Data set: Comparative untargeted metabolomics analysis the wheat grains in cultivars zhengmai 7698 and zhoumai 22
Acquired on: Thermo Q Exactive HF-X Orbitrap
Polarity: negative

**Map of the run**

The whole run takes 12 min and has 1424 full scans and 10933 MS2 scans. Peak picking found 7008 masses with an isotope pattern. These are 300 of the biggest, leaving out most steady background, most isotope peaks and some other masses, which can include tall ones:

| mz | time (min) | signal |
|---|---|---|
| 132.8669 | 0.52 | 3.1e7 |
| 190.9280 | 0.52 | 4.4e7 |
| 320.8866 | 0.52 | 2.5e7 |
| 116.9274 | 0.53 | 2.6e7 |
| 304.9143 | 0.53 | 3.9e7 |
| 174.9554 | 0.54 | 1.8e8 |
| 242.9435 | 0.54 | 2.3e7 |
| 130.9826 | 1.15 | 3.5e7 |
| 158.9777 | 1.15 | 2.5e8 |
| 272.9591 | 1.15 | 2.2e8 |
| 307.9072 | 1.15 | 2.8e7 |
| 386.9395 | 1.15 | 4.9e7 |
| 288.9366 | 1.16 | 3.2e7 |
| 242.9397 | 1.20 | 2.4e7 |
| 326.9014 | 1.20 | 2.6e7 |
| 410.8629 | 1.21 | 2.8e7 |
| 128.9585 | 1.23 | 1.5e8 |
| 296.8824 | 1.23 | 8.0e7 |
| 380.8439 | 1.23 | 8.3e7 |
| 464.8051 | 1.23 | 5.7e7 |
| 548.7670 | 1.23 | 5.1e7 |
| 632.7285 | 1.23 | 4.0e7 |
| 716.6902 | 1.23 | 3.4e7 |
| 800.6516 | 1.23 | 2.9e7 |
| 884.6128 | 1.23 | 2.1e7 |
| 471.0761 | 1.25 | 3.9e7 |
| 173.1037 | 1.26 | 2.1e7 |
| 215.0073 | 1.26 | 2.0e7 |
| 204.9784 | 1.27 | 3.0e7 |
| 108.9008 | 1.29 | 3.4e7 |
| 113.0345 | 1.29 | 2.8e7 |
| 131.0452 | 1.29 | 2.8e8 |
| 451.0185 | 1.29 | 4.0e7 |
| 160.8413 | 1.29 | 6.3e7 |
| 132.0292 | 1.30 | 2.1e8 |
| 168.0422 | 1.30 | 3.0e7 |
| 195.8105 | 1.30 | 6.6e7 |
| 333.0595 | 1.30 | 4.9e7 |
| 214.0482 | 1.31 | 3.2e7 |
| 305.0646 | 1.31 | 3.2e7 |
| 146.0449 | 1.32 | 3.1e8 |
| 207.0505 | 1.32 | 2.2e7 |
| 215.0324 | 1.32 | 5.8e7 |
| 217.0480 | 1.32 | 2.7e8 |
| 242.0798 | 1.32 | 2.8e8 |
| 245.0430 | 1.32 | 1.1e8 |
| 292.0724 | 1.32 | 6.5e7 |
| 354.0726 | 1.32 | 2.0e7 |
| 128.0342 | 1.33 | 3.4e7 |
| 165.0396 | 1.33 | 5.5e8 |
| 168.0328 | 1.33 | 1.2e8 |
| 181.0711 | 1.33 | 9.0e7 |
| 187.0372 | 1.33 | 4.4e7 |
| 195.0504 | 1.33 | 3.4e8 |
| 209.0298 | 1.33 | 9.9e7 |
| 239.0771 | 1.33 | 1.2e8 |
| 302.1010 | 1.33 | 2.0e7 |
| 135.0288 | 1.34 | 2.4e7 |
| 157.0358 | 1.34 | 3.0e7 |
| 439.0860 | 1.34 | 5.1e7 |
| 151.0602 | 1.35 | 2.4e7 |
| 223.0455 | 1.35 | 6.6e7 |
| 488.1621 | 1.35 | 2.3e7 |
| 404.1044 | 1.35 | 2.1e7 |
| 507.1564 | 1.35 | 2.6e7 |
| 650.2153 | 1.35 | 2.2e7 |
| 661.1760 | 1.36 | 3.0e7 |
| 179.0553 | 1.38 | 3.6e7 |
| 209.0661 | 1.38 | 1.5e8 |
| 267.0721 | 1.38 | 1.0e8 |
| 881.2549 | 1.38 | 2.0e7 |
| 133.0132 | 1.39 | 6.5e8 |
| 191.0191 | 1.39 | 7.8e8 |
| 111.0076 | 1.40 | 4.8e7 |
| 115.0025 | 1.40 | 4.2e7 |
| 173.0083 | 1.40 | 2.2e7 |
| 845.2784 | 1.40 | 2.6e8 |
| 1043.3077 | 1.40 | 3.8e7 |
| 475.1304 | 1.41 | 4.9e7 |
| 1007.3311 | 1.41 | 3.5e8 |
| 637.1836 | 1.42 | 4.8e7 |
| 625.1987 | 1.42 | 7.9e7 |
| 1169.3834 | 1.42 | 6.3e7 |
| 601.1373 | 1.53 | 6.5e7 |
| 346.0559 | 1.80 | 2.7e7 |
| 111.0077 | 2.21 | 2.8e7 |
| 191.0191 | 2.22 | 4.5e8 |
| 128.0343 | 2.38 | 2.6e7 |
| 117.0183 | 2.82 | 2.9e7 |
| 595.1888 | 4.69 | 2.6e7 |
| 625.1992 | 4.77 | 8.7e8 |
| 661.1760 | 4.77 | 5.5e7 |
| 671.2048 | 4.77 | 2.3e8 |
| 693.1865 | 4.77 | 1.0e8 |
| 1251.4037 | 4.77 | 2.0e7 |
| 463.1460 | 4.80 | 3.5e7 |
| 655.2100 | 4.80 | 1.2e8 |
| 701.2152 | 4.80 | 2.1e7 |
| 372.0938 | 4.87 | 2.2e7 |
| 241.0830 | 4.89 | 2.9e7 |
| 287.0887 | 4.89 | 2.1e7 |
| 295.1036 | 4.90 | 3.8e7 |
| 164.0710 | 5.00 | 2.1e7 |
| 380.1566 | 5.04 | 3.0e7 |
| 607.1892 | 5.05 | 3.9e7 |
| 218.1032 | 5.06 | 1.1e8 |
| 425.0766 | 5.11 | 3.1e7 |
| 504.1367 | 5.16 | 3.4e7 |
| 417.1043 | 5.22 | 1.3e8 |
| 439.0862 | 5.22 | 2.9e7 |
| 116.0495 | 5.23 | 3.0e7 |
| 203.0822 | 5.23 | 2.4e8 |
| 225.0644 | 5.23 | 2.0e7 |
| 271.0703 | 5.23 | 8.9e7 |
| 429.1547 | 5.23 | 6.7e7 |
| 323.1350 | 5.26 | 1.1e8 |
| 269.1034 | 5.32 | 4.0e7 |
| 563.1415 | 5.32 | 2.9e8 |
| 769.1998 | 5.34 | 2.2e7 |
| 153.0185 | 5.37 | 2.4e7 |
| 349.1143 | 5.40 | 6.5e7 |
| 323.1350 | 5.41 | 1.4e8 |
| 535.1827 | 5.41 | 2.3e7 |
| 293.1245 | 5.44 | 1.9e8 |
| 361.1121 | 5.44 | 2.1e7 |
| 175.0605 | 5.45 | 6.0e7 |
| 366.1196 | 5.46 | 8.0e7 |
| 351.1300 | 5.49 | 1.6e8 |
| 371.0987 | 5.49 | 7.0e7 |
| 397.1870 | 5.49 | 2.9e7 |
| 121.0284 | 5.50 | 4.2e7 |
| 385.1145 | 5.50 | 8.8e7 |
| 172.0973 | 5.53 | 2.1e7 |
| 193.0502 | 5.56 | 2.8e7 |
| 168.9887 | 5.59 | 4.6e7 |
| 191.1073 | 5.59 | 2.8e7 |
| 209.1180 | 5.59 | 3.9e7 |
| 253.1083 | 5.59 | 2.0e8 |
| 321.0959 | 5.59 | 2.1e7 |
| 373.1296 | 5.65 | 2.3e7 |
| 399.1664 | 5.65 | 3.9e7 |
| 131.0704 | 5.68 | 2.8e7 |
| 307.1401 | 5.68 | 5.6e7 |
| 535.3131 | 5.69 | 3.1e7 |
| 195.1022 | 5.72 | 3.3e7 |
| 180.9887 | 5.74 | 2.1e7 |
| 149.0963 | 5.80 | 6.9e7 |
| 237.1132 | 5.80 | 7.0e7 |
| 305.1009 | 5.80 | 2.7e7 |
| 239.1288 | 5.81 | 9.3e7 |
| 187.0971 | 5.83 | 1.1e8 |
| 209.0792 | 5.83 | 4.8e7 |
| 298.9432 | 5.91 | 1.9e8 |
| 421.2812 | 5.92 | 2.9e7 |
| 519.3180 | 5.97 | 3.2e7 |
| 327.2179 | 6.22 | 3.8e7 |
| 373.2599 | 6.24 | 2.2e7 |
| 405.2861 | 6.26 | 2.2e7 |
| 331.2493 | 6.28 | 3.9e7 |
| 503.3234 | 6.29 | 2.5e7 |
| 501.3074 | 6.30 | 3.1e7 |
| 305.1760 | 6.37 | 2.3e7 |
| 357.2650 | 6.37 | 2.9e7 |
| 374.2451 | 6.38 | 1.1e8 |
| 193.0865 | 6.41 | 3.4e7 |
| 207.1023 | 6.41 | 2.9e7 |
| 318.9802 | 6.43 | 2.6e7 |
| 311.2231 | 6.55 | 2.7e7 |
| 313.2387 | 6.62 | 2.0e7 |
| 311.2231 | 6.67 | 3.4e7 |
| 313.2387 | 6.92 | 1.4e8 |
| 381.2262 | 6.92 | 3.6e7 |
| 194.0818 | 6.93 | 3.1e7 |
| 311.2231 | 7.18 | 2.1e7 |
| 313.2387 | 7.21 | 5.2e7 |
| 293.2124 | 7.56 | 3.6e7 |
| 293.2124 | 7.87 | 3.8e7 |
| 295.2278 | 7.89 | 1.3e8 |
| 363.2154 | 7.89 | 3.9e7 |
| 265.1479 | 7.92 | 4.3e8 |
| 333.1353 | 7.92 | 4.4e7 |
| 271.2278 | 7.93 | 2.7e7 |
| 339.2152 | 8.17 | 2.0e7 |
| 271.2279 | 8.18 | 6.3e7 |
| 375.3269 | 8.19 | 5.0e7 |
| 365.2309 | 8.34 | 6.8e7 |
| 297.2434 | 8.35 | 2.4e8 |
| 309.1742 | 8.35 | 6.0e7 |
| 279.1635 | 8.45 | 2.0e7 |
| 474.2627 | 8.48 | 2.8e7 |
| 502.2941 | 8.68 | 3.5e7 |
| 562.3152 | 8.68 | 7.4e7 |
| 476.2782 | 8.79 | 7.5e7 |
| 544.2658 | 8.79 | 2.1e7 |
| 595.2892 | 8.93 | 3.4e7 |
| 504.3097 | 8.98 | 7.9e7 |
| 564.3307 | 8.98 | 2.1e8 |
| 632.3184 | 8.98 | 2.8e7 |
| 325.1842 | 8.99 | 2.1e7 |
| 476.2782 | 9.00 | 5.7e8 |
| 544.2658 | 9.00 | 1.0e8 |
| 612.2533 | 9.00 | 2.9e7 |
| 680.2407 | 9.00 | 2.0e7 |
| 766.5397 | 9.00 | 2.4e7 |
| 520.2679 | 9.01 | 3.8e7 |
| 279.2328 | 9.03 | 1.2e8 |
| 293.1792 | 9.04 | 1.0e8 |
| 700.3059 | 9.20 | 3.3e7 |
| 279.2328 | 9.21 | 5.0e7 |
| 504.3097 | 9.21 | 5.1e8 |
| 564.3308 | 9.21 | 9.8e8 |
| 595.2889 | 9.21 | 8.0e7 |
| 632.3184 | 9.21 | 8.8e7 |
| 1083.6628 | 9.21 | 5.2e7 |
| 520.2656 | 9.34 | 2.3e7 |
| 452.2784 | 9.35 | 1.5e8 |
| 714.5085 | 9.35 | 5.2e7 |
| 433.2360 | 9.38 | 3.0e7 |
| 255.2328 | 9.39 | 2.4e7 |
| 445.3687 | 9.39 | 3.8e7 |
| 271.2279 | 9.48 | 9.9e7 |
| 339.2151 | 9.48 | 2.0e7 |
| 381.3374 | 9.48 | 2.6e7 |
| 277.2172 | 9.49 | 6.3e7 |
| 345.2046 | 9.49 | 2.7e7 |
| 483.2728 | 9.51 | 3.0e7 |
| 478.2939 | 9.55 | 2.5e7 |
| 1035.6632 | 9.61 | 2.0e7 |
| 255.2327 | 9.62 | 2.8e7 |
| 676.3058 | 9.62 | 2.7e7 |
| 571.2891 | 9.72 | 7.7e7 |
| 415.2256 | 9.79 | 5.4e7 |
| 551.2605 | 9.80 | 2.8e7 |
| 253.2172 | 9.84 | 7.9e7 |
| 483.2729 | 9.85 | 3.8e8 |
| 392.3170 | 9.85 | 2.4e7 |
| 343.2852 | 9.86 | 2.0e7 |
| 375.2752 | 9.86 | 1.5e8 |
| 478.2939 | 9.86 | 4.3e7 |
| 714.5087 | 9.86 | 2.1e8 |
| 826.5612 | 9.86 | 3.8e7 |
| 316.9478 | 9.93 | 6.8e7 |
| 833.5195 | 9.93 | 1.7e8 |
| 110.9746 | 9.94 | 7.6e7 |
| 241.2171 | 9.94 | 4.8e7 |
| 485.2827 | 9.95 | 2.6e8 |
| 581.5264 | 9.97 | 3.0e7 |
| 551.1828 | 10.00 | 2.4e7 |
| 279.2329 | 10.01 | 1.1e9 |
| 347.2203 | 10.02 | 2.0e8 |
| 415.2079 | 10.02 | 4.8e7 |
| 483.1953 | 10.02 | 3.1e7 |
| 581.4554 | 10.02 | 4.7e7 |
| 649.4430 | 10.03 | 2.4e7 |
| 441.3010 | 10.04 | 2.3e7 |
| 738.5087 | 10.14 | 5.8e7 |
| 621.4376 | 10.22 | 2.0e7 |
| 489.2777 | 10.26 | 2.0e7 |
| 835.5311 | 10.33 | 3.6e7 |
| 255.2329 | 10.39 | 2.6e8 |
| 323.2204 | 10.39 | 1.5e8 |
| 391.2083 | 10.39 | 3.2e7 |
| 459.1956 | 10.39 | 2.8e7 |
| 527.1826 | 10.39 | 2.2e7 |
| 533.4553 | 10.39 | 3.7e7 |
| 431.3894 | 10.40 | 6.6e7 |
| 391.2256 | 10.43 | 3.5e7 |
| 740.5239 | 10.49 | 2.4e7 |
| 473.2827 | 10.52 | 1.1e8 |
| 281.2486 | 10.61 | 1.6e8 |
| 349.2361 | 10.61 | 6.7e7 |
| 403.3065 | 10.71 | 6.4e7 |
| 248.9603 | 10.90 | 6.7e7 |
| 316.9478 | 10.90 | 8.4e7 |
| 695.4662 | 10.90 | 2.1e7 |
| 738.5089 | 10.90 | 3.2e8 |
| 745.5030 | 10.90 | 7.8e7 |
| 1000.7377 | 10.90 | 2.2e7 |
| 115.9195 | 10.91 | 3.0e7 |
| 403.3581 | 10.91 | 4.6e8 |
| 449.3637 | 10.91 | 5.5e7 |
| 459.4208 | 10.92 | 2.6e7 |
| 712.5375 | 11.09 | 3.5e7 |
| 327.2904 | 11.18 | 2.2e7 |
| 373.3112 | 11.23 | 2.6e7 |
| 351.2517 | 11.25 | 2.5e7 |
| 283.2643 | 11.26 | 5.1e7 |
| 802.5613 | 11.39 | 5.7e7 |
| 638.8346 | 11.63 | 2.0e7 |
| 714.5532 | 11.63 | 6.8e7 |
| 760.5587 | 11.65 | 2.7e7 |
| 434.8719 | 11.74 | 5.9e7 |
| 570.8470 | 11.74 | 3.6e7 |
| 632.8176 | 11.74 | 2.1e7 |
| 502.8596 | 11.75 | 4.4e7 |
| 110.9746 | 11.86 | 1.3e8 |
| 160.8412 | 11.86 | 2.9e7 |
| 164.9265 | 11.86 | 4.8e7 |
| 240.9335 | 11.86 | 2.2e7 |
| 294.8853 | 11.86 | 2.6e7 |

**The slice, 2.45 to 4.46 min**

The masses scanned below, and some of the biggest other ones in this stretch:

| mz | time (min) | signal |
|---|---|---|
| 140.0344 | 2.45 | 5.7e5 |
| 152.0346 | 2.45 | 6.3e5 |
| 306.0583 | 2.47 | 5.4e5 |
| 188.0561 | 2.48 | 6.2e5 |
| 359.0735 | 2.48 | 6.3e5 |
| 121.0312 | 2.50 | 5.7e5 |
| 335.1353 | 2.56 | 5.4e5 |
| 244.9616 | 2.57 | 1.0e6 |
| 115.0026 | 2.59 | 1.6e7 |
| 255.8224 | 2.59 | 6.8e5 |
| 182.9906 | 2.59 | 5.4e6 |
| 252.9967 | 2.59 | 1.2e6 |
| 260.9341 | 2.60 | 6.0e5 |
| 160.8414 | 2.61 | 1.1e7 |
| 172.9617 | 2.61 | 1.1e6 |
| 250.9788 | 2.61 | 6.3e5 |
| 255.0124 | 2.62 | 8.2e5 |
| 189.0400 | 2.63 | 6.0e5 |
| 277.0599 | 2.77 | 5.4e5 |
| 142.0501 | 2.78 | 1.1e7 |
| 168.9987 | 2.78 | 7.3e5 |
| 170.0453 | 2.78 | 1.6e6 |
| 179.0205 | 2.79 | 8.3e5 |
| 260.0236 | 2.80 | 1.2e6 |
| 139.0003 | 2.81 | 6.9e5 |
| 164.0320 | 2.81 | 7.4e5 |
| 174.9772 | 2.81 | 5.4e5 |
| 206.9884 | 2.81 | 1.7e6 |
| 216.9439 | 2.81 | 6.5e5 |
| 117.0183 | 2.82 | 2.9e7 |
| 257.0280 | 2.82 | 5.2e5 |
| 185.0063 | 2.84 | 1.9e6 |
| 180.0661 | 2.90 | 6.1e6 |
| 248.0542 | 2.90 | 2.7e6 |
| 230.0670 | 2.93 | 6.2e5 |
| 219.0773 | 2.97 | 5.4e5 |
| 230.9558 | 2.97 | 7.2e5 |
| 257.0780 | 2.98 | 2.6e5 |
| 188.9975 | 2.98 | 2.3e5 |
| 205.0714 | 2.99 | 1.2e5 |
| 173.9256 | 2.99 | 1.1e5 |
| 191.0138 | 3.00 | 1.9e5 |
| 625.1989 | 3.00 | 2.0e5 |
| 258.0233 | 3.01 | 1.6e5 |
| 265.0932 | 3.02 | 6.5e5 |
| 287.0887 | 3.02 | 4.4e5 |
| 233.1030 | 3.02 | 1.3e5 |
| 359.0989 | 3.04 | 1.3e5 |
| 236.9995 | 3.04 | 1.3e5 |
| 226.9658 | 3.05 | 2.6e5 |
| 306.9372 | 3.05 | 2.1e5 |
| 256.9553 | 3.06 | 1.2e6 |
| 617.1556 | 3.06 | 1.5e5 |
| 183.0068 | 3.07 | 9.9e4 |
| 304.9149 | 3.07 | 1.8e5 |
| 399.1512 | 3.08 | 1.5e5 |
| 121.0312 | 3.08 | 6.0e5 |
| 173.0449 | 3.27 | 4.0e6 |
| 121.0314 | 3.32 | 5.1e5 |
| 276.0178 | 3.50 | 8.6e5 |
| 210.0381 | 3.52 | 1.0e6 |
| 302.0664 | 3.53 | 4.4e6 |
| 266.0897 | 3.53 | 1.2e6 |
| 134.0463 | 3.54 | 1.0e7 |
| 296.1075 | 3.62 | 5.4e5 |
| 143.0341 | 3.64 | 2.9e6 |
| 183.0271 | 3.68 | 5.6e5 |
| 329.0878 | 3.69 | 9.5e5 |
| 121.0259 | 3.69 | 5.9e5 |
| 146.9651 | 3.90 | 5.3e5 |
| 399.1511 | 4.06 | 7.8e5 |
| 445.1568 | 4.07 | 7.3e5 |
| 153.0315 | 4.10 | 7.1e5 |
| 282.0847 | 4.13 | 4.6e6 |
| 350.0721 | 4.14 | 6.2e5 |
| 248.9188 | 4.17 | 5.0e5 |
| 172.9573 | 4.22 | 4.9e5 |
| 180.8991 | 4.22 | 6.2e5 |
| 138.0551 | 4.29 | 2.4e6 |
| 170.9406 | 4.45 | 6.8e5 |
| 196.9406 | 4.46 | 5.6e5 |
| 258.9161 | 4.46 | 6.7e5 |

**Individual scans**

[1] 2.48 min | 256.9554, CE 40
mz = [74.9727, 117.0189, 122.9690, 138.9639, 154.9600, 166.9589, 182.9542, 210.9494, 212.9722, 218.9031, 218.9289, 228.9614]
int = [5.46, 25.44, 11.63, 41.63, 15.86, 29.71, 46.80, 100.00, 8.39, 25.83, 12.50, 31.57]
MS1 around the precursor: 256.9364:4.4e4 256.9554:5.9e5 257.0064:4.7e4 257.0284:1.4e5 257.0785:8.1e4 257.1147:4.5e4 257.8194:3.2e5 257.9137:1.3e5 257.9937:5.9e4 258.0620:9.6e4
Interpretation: Reads as inorganic or metal-containing ion.

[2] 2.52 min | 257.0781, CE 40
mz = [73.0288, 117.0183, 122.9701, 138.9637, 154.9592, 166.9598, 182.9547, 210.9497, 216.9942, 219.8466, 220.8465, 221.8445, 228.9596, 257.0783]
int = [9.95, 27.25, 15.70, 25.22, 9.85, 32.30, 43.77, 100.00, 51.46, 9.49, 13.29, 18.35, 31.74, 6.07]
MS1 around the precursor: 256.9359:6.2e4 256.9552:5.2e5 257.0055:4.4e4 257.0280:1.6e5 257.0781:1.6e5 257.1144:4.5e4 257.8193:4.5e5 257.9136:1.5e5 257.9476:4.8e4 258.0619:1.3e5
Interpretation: Reads as inorganic or metal-containing ion. The spectrum may be mixed.

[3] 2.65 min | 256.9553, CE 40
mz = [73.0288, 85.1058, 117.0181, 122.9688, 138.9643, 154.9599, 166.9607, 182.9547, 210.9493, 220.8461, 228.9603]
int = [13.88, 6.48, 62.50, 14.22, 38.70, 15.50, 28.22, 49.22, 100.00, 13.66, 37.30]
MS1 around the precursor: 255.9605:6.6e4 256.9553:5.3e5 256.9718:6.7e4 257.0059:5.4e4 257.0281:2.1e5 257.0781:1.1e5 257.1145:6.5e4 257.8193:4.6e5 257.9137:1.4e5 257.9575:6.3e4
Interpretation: Reads as inorganic or metal-containing ion. The spectrum may be mixed.

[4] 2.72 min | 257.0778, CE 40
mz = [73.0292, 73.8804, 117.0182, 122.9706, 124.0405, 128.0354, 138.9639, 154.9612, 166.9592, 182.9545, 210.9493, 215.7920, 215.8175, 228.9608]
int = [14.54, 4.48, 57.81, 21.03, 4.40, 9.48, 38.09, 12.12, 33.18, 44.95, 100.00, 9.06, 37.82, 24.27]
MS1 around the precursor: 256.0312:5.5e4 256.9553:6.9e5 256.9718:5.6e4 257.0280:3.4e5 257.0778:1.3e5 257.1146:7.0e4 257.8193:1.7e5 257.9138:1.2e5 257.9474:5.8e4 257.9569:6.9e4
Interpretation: Reads as inorganic or metal-containing ion. This scan alone may not settle the call. The spectrum may be mixed.

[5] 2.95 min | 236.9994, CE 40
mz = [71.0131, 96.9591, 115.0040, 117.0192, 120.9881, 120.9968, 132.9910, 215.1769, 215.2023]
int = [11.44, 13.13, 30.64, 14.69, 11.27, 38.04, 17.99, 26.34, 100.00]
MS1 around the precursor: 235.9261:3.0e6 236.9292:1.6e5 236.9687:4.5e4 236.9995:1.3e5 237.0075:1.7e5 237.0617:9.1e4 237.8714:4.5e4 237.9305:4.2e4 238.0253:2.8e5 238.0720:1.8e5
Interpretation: Tentative composition C6H3F6O3-. This spectrum alone may not be enough to confirm it. Some main peaks are unassigned, so the spectrum may be mixed. The spectrum may be mixed.

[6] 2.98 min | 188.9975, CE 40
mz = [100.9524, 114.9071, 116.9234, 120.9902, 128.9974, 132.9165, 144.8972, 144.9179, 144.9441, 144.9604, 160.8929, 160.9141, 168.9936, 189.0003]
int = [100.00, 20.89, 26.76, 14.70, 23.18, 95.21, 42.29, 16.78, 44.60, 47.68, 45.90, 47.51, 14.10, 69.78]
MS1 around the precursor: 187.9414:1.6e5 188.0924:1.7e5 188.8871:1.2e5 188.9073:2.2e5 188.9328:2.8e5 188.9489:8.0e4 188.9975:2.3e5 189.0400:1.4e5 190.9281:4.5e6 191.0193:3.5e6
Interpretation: Reads as inorganic or metal-containing ion. The spectrum may be mixed.

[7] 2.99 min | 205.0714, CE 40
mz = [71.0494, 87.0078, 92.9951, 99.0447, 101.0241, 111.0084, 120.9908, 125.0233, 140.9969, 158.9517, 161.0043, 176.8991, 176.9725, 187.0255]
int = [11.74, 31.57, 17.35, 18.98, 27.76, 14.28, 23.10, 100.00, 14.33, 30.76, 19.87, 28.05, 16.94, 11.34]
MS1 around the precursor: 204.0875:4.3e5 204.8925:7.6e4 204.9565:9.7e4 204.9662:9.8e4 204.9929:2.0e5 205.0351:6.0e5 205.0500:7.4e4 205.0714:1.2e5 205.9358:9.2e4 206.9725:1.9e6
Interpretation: Tentative composition C8H13O6-. The spectrum may be mixed.
Fragment ions:
- 125.0233 = C6H5O3-
- 111.0084 = C5H3O3-
- 101.0241 = C4H5O3-
- 99.0447 = C5H7O2-
- 87.0078 = C3H3O3-
- 71.0494 = C4H7O-

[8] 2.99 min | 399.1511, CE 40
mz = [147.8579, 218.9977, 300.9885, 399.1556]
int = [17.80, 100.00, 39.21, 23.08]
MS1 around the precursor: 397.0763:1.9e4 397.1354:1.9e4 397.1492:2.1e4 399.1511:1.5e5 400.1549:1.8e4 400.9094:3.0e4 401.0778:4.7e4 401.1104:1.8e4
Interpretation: Tentative composition C15H27O12-. This scan alone may not settle the call.
Candidates for C15H28O12 [M-H]-, with the chance of each:
- CC(O)COC1OC(CO)C(OC2OC(CO)C(O)C(O)C2O)C(O)C1O: 0.27
- CC(C)(OC1OC(CO)C(O)C(O)C1O)OC1OC(CO)C(O)C(O)C1O: 0.05
- OCCCC1(O)OC(CO)C(OC2OC(CO)C(O)C(O)C2O)C(O)C1O: 0.03
- 2-(D-glucopyranosyloxy)-3-hydroxypropyl L-fucopyranoside, CC1OC(OCC(CO)OC2OC(CO)C(O)C(O)C2O)C(O)C(O)C1O: 0.03
- something else: 0.62

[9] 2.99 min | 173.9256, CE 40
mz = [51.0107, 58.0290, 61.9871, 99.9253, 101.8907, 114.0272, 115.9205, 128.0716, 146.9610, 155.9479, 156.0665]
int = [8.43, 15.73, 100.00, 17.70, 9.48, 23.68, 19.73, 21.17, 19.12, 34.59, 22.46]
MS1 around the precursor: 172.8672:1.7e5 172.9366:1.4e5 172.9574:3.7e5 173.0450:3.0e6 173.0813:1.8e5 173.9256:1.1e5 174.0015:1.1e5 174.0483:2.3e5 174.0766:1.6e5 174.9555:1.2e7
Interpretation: Reads as inorganic or metal-containing ion. The spectrum may be mixed.

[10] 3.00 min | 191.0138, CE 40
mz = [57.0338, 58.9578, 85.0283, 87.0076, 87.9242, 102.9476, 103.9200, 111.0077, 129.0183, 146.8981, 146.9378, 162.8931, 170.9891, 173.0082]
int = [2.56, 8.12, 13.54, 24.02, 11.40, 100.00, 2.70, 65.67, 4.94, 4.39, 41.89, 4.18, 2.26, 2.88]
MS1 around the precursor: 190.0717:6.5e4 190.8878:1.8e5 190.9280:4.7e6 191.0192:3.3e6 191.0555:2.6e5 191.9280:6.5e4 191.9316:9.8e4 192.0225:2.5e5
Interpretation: No confident formula. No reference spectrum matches. The spectrum may be mixed.

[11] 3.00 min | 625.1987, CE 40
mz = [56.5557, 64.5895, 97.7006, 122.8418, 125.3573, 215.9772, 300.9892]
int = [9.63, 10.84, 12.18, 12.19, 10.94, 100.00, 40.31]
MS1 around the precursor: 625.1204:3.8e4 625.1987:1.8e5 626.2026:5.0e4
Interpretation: Tentative composition C25H37O18-. This scan alone may not settle the call.

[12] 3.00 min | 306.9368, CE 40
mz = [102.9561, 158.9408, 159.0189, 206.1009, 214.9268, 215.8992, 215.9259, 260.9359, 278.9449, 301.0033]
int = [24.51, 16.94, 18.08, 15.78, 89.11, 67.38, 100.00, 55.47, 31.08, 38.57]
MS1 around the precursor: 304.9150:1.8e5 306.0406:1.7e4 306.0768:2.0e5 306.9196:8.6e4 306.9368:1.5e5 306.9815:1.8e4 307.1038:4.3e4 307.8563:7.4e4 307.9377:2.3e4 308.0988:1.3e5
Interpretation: Reads as inorganic or metal-containing ion. The spectrum may be mixed.

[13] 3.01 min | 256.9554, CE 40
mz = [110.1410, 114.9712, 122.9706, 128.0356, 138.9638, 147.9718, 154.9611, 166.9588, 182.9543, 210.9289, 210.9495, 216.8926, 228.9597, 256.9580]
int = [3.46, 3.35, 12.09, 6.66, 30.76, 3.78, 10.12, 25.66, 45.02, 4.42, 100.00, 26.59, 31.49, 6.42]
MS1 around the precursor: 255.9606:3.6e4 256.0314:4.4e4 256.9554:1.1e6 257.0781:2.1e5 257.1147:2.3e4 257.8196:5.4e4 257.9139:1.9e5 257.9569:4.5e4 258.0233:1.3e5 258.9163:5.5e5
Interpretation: Reads as inorganic or metal-containing ion.

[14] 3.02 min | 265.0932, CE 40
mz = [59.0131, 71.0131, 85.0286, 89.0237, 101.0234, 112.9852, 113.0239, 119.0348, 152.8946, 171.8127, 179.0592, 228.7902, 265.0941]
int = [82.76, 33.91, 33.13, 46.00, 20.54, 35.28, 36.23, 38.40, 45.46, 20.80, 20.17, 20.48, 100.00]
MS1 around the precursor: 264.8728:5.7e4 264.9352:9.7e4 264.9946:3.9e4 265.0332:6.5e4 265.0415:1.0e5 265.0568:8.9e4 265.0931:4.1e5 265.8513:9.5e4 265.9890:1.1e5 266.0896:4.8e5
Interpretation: Neutral losses: C6H10O4 to 119.0348, C6H12O6 to 85.0286. No confident formula. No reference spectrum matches. The spectrum may be mixed.

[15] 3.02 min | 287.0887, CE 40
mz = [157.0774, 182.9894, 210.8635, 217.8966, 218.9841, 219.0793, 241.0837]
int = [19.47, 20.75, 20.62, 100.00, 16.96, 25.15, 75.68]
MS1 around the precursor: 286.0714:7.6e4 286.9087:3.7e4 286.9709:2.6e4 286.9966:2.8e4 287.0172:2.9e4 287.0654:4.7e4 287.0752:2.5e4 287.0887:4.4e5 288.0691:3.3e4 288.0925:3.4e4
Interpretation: Tentative composition C11H15N2O7-. This scan alone may not settle the call. Some main peaks are unassigned, so the spectrum may be mixed.

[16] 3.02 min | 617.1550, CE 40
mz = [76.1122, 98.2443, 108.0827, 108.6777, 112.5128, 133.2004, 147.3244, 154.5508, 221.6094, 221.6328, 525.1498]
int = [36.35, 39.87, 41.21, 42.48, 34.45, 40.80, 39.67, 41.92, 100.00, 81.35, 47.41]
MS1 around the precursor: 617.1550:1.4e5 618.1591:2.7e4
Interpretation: Tentative composition C26H35O13P2-. This scan alone may not settle the call. Some main peaks are unassigned, so the spectrum may be mixed.

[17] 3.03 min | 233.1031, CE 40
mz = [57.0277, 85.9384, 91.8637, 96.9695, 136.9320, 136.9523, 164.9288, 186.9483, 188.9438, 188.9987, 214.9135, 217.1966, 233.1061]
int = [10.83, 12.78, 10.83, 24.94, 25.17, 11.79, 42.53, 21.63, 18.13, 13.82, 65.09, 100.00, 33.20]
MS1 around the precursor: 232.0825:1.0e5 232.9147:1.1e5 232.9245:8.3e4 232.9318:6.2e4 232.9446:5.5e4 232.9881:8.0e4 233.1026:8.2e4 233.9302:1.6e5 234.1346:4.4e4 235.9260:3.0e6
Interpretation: Reads as inorganic or metal-containing ion. This scan alone may not settle the call. The spectrum may be mixed.

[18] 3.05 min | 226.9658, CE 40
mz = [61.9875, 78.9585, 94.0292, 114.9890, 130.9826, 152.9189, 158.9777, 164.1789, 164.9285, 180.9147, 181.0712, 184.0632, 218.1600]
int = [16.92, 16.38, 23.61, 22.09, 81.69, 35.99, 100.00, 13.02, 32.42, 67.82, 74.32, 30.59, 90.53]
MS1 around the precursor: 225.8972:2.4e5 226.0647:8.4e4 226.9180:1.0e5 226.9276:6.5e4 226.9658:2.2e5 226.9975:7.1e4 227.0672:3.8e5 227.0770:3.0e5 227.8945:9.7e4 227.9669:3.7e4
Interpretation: Reads as inorganic or metal-containing ion. This scan alone may not settle the call. The spectrum may be mixed.

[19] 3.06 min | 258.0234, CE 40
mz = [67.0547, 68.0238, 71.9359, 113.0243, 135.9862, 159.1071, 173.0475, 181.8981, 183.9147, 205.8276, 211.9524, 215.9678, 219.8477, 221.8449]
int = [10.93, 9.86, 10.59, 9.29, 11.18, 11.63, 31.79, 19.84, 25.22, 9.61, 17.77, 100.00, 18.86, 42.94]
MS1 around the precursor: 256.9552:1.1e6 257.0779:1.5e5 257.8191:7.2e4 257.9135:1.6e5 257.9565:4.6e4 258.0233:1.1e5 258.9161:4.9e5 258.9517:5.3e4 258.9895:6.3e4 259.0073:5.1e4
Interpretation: Reads as inorganic or metal-containing ion. The spectrum may be mixed.

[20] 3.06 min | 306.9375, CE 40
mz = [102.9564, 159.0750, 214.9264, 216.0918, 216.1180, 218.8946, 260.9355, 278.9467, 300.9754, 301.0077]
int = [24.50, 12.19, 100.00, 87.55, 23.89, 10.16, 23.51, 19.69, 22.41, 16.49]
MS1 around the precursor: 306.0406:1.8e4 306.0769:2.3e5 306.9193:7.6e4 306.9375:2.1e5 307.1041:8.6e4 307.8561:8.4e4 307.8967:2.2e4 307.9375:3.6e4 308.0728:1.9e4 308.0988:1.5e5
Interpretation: Reads as inorganic or metal-containing ion.

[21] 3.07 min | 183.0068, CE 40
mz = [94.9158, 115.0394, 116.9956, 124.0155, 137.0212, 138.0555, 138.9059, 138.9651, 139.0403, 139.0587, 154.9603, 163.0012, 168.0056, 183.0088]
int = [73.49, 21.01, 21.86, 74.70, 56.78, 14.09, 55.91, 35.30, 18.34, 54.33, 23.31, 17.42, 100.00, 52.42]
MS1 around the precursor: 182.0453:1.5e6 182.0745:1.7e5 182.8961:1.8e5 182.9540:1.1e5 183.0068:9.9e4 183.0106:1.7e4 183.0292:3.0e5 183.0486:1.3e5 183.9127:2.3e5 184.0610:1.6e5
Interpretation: No confident formula. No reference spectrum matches. The spectrum may be mixed.

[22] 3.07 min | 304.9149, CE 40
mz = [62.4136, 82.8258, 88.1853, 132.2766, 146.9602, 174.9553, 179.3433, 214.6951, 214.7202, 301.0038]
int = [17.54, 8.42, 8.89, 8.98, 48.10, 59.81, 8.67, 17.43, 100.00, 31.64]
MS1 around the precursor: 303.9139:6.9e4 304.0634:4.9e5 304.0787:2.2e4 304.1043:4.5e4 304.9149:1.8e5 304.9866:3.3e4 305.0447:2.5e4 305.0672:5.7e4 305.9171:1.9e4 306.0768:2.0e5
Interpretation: Reads as inorganic or metal-containing ion. This scan alone may not settle the call.

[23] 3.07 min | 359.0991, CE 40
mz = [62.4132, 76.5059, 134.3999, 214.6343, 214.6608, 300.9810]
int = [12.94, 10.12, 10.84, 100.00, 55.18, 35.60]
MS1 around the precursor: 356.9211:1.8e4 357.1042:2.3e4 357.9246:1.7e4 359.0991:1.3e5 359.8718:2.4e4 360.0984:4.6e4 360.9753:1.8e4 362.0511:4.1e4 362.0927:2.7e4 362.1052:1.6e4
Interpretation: Tentative composition C15H19O10-. This scan alone may not settle the call. Some main peaks are unassigned, so the spectrum may be mixed.

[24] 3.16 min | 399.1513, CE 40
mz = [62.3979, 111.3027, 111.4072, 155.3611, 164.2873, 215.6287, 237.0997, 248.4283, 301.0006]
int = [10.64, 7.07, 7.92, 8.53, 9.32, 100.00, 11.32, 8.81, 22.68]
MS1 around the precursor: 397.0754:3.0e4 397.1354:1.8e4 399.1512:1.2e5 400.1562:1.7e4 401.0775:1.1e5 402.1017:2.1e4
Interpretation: Tentative composition C15H27O12-. This scan alone may not settle the call. Some main peaks are unassigned, so the spectrum may be mixed.

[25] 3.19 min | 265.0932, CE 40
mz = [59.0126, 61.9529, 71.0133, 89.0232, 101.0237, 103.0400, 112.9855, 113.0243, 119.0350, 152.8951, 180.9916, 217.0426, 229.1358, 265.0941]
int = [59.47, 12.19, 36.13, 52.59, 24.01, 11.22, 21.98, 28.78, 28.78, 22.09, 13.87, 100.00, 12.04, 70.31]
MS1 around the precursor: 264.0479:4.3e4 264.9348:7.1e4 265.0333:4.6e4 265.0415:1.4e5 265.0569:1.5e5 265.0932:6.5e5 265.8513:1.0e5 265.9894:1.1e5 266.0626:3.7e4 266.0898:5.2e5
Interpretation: Neutral losses: C6H10O4 to 119.0350, C6H10O5 to 103.0400. No confident formula. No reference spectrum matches.

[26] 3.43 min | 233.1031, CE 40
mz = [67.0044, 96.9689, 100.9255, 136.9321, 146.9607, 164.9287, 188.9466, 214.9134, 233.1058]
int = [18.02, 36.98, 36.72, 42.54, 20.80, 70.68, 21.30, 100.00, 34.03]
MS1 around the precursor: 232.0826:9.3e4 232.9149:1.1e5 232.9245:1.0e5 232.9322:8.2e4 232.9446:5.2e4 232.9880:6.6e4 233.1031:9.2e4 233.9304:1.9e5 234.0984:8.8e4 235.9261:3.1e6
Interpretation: Reads as inorganic or metal-containing ion. The spectrum may be mixed.

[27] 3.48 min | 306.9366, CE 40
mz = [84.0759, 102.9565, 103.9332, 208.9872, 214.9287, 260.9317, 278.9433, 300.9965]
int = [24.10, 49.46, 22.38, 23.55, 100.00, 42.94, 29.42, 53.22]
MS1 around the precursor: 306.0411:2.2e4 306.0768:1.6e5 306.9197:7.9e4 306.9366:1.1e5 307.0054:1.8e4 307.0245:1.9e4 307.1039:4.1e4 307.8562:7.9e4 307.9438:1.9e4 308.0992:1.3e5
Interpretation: Reads as inorganic or metal-containing ion. The spectrum may be mixed.

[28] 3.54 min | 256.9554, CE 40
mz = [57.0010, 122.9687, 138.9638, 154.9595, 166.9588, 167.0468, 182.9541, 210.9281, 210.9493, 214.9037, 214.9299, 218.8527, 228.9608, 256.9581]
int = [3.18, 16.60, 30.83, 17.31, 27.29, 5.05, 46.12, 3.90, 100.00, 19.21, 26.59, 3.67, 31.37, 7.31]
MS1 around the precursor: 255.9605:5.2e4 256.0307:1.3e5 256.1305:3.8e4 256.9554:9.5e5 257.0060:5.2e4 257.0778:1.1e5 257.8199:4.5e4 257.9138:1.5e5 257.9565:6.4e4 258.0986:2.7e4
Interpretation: Reads as inorganic or metal-containing ion.

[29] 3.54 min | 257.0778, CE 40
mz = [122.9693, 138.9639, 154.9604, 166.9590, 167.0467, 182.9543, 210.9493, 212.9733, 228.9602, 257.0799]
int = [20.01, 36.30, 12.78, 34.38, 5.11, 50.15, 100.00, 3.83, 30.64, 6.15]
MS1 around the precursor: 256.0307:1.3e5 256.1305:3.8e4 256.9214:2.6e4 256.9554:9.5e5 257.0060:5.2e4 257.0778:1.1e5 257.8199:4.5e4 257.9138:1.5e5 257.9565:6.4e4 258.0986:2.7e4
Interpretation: Reads as inorganic or metal-containing ion. The spectrum may be mixed.

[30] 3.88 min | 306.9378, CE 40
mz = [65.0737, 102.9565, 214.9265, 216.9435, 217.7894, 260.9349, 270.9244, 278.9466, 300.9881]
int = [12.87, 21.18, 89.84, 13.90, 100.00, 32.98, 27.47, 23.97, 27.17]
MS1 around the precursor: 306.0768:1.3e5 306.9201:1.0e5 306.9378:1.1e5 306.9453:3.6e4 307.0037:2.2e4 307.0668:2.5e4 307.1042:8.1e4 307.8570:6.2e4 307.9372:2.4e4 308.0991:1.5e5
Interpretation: Reads as inorganic or metal-containing ion. The spectrum may be mixed.

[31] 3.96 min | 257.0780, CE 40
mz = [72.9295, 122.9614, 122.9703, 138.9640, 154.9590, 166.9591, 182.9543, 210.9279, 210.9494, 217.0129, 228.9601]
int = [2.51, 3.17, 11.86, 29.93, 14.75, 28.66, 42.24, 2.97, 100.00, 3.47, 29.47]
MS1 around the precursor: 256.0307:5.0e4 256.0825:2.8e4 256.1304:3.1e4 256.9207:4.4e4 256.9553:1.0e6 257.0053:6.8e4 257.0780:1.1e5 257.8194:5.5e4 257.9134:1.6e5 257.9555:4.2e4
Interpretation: Reads as inorganic or metal-containing ion. The spectrum may be mixed.

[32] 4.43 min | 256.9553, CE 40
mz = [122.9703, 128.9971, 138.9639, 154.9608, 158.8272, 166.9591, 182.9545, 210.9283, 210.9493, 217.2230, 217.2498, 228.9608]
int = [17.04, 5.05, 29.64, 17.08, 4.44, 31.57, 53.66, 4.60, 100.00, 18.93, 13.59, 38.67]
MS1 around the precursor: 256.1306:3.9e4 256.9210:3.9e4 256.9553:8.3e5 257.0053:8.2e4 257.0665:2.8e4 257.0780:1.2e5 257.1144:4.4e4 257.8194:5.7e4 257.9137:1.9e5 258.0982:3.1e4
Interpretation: Reads as inorganic or metal-containing ion.

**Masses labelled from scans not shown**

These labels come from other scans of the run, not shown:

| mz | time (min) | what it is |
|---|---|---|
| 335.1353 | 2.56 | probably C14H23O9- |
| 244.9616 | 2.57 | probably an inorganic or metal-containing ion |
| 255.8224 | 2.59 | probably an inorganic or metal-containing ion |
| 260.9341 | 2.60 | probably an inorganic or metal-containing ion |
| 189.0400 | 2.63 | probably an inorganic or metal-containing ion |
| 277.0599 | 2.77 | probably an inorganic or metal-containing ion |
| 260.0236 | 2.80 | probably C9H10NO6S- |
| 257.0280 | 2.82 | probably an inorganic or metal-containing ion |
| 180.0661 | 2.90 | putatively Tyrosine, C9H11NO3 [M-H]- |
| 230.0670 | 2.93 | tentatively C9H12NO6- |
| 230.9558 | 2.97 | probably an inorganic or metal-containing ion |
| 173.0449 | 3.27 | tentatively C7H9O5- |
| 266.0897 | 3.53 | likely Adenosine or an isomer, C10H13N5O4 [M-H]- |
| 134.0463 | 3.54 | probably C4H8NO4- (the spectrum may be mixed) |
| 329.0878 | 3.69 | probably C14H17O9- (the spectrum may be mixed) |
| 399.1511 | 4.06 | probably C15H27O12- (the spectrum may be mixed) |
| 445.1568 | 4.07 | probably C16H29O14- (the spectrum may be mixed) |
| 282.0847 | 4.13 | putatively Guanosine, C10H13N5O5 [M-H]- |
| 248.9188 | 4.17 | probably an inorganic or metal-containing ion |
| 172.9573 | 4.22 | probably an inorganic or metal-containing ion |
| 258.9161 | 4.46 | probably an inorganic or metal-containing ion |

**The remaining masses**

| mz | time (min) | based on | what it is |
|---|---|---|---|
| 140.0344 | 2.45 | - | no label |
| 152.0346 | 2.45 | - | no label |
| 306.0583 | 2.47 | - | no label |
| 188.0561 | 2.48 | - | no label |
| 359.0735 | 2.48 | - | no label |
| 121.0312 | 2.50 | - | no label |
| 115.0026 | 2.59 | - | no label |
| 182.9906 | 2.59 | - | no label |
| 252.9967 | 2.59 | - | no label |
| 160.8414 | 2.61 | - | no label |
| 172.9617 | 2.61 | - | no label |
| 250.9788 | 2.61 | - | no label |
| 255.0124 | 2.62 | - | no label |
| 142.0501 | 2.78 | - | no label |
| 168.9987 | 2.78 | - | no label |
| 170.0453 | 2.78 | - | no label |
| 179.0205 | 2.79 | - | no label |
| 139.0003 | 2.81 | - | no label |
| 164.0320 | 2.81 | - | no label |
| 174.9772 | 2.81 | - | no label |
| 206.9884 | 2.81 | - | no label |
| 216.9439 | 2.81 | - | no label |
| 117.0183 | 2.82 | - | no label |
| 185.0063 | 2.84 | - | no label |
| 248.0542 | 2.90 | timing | probably [M-H+HCOONa]- of the molecule that gives 180.0661 (putatively Tyrosine) |
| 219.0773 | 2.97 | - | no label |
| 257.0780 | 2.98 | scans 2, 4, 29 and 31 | probably an inorganic or metal-containing ion |
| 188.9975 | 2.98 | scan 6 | probably an inorganic or metal-containing ion |
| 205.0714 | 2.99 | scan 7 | tentatively C8H13O6- (the spectrum may be mixed) |
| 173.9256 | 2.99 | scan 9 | probably an inorganic or metal-containing ion |
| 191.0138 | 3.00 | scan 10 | no label |
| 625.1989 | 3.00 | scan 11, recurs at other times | tentatively C25H37O18- (perhaps background, or a peak's tail) |
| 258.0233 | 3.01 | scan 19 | probably an inorganic or metal-containing ion |
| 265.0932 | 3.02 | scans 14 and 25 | no label |
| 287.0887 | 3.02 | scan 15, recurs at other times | tentatively C11H15N2O7- (the spectrum may be mixed) (perhaps background, or a peak's tail) |
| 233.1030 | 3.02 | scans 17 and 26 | probably an inorganic or metal-containing ion |
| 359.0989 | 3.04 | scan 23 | tentatively C15H19O10- (the spectrum may be mixed) |
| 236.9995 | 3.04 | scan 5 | tentatively C6H3F6O3- (the spectrum may be mixed) |
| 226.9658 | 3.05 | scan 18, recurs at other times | probably an inorganic or metal-containing ion (perhaps background, or a peak's tail) |
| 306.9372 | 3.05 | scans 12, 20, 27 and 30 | probably an inorganic or metal-containing ion |
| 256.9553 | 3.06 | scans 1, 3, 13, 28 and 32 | probably an inorganic or metal-containing ion |
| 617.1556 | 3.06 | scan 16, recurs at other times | tentatively C26H35O13P2- (the spectrum may be mixed) (perhaps background, or a peak's tail) |
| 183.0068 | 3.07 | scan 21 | no label |
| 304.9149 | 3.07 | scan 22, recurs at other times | probably an inorganic or metal-containing ion (perhaps background, or a peak's tail) |
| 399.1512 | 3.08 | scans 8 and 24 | tentatively C15H27O12- |
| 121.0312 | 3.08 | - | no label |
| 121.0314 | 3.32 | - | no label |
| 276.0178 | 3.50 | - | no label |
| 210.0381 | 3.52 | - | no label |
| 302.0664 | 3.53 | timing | probably [M+Cl]- of the molecule that gives 266.0897 (likely Adenosine or an isomer) |
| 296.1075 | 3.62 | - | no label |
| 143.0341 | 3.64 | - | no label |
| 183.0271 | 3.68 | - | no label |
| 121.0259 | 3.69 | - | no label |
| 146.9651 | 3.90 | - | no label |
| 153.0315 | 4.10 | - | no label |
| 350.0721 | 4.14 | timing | probably [M-H+HCOONa]- of the molecule that gives 282.0847 (putatively Guanosine) |
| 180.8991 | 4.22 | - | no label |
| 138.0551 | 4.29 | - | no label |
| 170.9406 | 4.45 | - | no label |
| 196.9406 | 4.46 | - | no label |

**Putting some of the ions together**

- At 2.90 min, 2 masses probably come from one molecule, putatively Tyrosine (C9H11NO3): 180.0661 [M-H]- and 248.0542 [M-H+HCOONa]-.
- At 3.53 min, 2 masses probably come from one molecule, likely Adenosine or an isomer (C10H13N5O4): 266.0897 [M-H]- and 302.0664 [M+Cl]-.
- At 4.13 min, 2 masses probably come from one molecule, putatively Guanosine (C10H13N5O5): 282.0847 [M-H]- and 350.0721 [M-H+HCOONa]-.